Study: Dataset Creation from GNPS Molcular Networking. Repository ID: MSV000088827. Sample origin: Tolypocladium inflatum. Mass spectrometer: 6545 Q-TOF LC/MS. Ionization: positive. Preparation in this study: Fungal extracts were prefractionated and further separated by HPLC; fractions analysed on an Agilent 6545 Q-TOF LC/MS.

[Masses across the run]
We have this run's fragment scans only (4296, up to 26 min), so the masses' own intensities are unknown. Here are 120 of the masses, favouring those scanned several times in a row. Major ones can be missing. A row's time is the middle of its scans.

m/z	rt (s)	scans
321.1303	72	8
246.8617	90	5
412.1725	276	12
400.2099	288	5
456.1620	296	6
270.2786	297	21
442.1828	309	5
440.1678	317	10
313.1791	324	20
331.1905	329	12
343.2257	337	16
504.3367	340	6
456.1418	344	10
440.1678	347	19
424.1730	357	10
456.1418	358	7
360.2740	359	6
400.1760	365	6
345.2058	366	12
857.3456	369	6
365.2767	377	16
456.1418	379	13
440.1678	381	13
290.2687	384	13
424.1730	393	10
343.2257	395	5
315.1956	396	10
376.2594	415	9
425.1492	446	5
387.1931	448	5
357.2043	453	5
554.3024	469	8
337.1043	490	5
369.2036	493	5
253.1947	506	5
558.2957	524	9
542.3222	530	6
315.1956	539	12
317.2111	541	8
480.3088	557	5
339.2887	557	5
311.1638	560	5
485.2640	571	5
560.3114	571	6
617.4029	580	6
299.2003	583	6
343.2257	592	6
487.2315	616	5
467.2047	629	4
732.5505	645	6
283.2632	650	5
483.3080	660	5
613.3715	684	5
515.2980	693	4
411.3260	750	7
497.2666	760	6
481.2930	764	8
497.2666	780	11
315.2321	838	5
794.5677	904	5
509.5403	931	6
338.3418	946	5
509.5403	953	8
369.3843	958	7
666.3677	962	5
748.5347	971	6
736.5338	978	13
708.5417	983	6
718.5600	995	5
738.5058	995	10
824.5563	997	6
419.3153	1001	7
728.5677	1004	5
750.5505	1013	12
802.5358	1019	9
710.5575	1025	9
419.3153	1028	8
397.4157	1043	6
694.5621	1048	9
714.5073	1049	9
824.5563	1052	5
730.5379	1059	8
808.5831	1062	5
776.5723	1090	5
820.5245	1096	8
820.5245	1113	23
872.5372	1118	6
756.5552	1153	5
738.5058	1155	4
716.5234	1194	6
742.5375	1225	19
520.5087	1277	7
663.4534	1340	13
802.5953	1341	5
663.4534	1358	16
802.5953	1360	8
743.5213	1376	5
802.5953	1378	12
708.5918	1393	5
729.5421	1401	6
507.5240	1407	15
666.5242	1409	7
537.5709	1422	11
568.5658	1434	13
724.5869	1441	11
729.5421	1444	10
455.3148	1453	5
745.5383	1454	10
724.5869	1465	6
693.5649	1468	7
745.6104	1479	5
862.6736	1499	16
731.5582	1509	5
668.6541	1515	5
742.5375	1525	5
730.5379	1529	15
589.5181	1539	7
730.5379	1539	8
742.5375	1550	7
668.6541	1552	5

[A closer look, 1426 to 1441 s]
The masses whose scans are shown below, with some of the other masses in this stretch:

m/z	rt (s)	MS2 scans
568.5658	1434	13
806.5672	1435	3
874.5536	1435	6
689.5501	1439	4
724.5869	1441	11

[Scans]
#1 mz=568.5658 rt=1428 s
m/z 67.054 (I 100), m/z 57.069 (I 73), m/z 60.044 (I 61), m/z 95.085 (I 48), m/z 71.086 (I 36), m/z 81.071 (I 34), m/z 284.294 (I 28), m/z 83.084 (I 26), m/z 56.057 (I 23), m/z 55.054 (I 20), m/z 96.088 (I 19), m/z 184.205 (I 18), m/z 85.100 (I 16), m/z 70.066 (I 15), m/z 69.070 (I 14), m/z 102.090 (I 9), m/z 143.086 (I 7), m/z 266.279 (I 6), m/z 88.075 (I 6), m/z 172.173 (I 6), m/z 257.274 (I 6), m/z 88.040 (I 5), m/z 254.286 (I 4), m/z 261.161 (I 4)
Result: Tentatively the lipid Cer 36:0;O2 (C36H73NO3, [M+H]+).
Peak formulas, by exact mass:
95.085 = C7H11+
88.075 = C4H10NO+
88.040 = C3H6NO2+
81.071 = C6H9+
71.086 = C5H11+
70.066 = C4H8N+
69.070 = C5H9+
67.054 = C5H7+
60.044 = C2H6NO+
57.069 = C4H9+
55.054 = C4H7+

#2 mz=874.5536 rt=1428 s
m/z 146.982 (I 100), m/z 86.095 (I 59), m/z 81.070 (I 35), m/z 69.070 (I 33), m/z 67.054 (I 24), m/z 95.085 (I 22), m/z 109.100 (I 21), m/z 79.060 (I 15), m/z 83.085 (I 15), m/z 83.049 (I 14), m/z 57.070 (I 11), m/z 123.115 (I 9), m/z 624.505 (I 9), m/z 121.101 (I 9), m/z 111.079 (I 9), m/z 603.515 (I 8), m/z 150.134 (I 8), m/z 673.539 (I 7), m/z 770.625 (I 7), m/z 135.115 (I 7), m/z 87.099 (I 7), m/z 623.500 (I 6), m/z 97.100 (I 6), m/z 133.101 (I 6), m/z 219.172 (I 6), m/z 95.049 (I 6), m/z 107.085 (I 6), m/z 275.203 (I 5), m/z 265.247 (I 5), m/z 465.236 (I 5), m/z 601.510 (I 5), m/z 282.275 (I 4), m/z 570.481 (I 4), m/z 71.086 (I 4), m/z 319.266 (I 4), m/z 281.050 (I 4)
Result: By mass alone: 133.101 C10H13+, 121.101 C9H13+, 107.085 C8H11+, 95.085 C7H11+, 95.049 C6H7O+, 83.085 C6H11+, 83.049 C5H7O+, 81.070 C6H9+, 69.070 C5H9+, 67.054 C5H7+, 57.070 C4H9+.

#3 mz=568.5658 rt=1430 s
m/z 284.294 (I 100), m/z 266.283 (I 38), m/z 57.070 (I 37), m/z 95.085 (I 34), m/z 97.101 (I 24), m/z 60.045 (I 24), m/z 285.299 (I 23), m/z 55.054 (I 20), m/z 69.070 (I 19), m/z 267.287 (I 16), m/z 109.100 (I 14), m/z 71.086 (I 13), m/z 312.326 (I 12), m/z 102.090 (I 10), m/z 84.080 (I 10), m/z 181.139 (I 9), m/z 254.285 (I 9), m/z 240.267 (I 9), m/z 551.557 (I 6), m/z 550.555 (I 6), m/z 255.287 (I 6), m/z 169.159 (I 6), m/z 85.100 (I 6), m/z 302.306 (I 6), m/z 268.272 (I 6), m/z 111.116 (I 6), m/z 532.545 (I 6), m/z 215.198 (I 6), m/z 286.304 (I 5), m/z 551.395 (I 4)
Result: Likely the lipid Cer 36:0;O2 (C36H73NO3, [M+H]+).
Peak formulas, by exact mass:
550.555 = C36H72NO2+
532.545 = C36H70NO+
312.326 = C20H42NO+
302.306 = C18H40NO2+
284.294 = C18H38NO+
254.285 = C17H36N+
169.159 = C11H21O+
111.116 = C8H15+
97.101 = C7H13+
95.085 = C7H11+
84.080 = C5H10N+
71.086 = C5H11+
69.070 = C5H9+
60.045 = C2H6NO+
57.070 = C4H9+
55.054 = C4H7+

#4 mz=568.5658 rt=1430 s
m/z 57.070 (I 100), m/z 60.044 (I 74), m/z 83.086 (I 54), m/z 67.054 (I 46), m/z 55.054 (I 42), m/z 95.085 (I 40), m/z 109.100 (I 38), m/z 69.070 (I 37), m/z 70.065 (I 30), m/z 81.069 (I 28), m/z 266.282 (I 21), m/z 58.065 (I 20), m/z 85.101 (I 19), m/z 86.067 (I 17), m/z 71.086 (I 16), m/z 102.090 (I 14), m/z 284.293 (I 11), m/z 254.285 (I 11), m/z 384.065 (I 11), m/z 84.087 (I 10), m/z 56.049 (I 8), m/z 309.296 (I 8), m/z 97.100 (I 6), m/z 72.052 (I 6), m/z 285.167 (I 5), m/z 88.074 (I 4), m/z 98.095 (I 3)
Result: Tentatively the lipid Cer 36:0;O2 (C36H73NO3, [M+H]+).
Peak formulas, by exact mass:
254.285 = C17H36N+
95.085 = C7H11+
85.101 = C6H13+
83.086 = C6H11+
81.069 = C6H9+
71.086 = C5H11+
70.065 = C4H8N+
69.070 = C5H9+
67.054 = C5H7+
60.044 = C2H6NO+
58.065 = C3H8N+
57.070 = C4H9+
56.049 = C3H6N+
55.054 = C4H7+

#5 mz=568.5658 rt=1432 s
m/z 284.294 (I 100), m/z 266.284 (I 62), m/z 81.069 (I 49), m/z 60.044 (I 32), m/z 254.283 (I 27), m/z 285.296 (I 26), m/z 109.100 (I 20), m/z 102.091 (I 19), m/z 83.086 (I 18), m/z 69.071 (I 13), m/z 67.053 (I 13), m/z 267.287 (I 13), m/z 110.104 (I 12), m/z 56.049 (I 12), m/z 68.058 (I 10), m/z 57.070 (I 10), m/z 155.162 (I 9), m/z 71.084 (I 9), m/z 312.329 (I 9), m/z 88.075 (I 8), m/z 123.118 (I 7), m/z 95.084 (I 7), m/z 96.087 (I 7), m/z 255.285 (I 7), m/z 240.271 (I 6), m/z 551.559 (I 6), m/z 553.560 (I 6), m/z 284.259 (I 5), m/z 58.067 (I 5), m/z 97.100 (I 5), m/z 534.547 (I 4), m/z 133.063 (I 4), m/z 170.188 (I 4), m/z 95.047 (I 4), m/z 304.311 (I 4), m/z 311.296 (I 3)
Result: Likely the lipid Cer 36:0;O2 (C36H73NO3, [M+H]+).
Peak formulas, by exact mass:
284.294 = C18H38NO+
284.259 = C17H34NO2+
266.284 = C18H36N+
109.100 = C8H13+
102.091 = C5H12NO+
83.086 = C6H11+
67.053 = C5H7+
60.044 = C2H6NO+
57.070 = C4H9+
56.049 = C3H6N+

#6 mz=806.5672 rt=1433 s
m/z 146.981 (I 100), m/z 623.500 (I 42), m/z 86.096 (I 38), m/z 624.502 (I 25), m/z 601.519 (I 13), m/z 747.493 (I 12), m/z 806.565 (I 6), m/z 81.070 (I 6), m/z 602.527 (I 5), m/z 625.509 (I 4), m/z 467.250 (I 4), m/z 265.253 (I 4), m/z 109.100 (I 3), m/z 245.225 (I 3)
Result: Likely formula C44H82NO8P ([M+Na]+, ion C44H82NNaO8P+). Likely class: Glycerophospholipids.
Peak formulas, by exact mass:
806.565 = C44H82NNaO8P+ precursor
747.493 = C41H73NaO8P+
146.981 = C2H5NaO4P+
86.096 = C5H12N+
81.070 = C6H9+

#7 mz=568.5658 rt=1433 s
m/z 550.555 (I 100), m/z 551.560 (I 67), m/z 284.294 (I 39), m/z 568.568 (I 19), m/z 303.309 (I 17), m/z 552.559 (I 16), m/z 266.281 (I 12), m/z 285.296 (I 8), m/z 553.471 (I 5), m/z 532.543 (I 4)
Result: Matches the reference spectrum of Cer 36:0;O2: C36H73NO3, ion [M+H]+. Only the total of carbons and double bonds is known. (ceramide).
Peak formulas, by exact mass:
568.568 = C36H74NO3+ precursor
550.555 = C36H72NO2+
284.294 = C18H38NO+

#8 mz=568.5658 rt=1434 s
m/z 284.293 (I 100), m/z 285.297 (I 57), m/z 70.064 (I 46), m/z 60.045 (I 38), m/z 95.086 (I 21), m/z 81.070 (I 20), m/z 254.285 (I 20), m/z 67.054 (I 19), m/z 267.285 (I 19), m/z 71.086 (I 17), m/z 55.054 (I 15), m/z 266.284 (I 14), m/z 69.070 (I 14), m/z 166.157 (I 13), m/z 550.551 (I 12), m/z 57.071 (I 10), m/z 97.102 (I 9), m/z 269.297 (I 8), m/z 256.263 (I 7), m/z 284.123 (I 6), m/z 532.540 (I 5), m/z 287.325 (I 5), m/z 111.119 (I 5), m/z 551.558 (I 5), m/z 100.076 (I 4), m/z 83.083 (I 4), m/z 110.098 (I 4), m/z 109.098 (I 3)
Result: Composition C36H74NO3+; not identified further.
Peak formulas, by exact mass:
266.284 = C18H36N+
256.263 = C16H34NO+
254.285 = C17H36N+
100.076 = C5H10NO+
97.102 = C7H13+
95.086 = C7H11+
81.070 = C6H9+
71.086 = C5H11+
70.064 = C4H8N+
69.070 = C5H9+
67.054 = C5H7+
60.045 = C2H6NO+
57.071 = C4H9+
55.054 = C4H7+

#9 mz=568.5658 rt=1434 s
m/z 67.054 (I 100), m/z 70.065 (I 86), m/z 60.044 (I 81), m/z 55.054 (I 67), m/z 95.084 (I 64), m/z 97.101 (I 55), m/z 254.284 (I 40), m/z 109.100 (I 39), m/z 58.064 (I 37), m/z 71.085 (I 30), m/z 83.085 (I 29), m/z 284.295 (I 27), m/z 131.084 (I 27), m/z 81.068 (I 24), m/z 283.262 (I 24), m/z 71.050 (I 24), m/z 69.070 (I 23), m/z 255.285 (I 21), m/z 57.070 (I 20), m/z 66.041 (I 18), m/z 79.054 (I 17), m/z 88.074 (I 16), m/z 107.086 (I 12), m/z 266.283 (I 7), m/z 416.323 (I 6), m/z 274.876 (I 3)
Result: Tentatively the lipid Cer 36:0;O2 (C36H73NO3, [M+H]+).
Peak formulas, by exact mass:
284.295 = C18H38NO+
283.262 = C18H35O2+
254.284 = C17H36N+
107.086 = C8H11+
97.101 = C7H13+
79.054 = C6H7+
71.085 = C5H11+
70.065 = C4H8N+
69.070 = C5H9+
67.054 = C5H7+
60.044 = C2H6NO+
58.064 = C3H8N+
57.070 = C4H9+
55.054 = C4H7+

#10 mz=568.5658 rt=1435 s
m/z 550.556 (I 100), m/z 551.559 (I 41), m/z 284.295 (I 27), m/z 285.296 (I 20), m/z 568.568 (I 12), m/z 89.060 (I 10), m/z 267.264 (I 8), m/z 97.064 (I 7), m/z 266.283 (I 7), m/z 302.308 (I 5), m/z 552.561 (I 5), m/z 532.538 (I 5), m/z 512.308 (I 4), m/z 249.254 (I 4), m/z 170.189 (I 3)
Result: Likely the lipid Cer 36:0;O2 (C36H73NO3, [M+H]+). This scan alone may not settle the call.
Peak formulas, by exact mass:
568.568 = C36H74NO3+ precursor
550.556 = C36H72NO2+
284.295 = C18H38NO+
266.283 = C18H36N+
97.064 = C6H9O+

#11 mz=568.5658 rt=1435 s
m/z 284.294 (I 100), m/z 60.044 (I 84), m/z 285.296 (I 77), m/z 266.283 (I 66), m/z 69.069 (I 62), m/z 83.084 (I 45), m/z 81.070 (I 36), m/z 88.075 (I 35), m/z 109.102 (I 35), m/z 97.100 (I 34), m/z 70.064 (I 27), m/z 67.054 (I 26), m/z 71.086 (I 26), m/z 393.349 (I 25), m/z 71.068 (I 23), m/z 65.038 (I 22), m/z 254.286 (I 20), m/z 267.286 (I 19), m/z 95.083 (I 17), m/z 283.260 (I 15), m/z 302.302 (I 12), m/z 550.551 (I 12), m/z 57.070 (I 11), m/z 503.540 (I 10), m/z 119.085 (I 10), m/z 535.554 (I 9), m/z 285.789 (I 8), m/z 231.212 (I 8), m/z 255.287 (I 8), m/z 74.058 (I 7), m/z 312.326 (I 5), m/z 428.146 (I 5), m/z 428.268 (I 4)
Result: Likely the lipid Cer 36:0;O2 (C36H73NO3, [M+H]+).
Peak formulas, by exact mass:
312.326 = C20H42NO+
284.294 = C18H38NO+
266.283 = C18H36N+
119.085 = C9H11+
88.075 = C4H10NO+
81.070 = C6H9+
71.086 = C5H11+
70.064 = C4H8N+
69.069 = C5H9+
67.054 = C5H7+
65.038 = C5H5+
60.044 = C2H6NO+
57.070 = C4H9+

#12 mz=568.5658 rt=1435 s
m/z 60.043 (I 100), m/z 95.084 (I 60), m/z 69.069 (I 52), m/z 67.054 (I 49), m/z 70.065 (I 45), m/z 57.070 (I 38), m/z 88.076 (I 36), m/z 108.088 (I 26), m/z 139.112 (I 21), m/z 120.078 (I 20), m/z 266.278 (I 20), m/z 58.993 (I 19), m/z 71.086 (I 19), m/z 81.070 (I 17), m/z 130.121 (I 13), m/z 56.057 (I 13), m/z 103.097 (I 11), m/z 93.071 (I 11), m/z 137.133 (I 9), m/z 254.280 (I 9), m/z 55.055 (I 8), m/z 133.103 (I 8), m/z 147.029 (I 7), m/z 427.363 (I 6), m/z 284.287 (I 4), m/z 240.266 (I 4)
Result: Likely formula C36H73NO3 ([M+H]+, ion C36H74NO3+). Likely class: Sphingolipids. This scan alone may not settle the call.
Peak formulas, by exact mass:
139.112 = C9H15O+
137.133 = C10H17+
93.071 = C7H9+
88.076 = C4H10NO+
81.070 = C6H9+
71.086 = C5H11+
70.065 = C4H8N+
69.069 = C5H9+
67.054 = C5H7+
60.043 = C2H6NO+
57.070 = C4H9+
55.055 = C4H7+

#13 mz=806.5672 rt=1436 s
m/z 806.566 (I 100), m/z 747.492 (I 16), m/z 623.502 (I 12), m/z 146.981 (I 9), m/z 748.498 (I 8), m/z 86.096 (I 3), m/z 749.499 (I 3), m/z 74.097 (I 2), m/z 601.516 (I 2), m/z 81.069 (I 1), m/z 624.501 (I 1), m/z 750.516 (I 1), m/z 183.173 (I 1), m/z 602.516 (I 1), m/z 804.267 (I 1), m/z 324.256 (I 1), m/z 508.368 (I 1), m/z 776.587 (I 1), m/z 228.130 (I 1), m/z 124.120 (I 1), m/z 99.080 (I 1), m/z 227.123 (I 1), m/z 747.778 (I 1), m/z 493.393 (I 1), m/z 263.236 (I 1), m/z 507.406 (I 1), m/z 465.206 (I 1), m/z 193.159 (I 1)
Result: Tentative composition C44H82NNaO8P+. Likely class: Glycerophospholipids.
Peak formulas, by exact mass:
806.566 = C44H82NNaO8P+ precursor
747.492 = C41H73NaO8P+
601.516 = C37H70NaO4+
183.173 = C12H23O+
146.981 = C2H5NaO4P+
99.080 = C6H11O+
86.096 = C5H12N+
81.069 = C6H9+
74.097 = C4H12N+

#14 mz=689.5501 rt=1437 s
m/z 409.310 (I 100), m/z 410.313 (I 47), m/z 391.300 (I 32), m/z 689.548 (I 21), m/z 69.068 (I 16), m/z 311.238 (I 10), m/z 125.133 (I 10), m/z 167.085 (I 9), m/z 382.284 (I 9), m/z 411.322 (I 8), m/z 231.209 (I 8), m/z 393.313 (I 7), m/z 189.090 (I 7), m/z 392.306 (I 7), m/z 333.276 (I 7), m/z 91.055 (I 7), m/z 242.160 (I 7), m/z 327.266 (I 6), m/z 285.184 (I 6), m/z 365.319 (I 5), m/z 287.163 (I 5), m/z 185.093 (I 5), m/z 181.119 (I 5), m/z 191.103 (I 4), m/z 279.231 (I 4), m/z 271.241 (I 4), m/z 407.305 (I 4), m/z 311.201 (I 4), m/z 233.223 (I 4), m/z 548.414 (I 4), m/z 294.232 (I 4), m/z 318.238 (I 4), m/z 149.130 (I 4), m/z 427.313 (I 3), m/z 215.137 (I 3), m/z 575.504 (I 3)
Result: Tentative composition C46H73O4+.
Peak formulas, by exact mass:
689.548 = C46H73O4+ precursor
409.310 = C28H41O2+
391.300 = C28H39O+
365.319 = C27H41+
311.238 = C22H31O+
311.201 = C21H27O2+
285.184 = C19H25O2+
279.231 = C18H31O2+
271.241 = C20H31+
167.085 = C13H11+
125.133 = C9H17+
91.055 = C7H7+

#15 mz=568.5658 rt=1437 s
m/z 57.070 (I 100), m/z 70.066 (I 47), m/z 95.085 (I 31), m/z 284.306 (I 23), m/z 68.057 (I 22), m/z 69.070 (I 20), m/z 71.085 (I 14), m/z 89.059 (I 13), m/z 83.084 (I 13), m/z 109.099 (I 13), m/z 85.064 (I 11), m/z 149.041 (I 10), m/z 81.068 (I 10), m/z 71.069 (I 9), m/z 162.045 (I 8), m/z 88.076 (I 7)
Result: Tentative composition C36H74NO3+.
Peak formulas, by exact mass:
95.085 = C7H11+
88.076 = C4H10NO+
85.064 = C5H9O+
71.085 = C5H11+
70.066 = C4H8N+
69.070 = C5H9+
57.070 = C4H9+
Ranked candidates for C36H70O3 [M+NH4]+:
octadecanoyl octadecanoate, CCCCCCCCCCCCCCCCCC(=O)OC(=O)CCCCCCCCCCCCCCCCC 0.17
not listed 0.83

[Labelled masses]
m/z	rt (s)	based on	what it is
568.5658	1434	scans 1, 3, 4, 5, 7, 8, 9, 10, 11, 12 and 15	likely Cer 36:0;O2, C36H73NO3 [M+H]+
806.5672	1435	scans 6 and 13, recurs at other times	probably C44H82NO8P [M+Na]+ (perhaps background, or a peak's tail)
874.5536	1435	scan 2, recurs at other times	unassigned (perhaps background, or a peak's tail)
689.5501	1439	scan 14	tentatively C46H73O4+
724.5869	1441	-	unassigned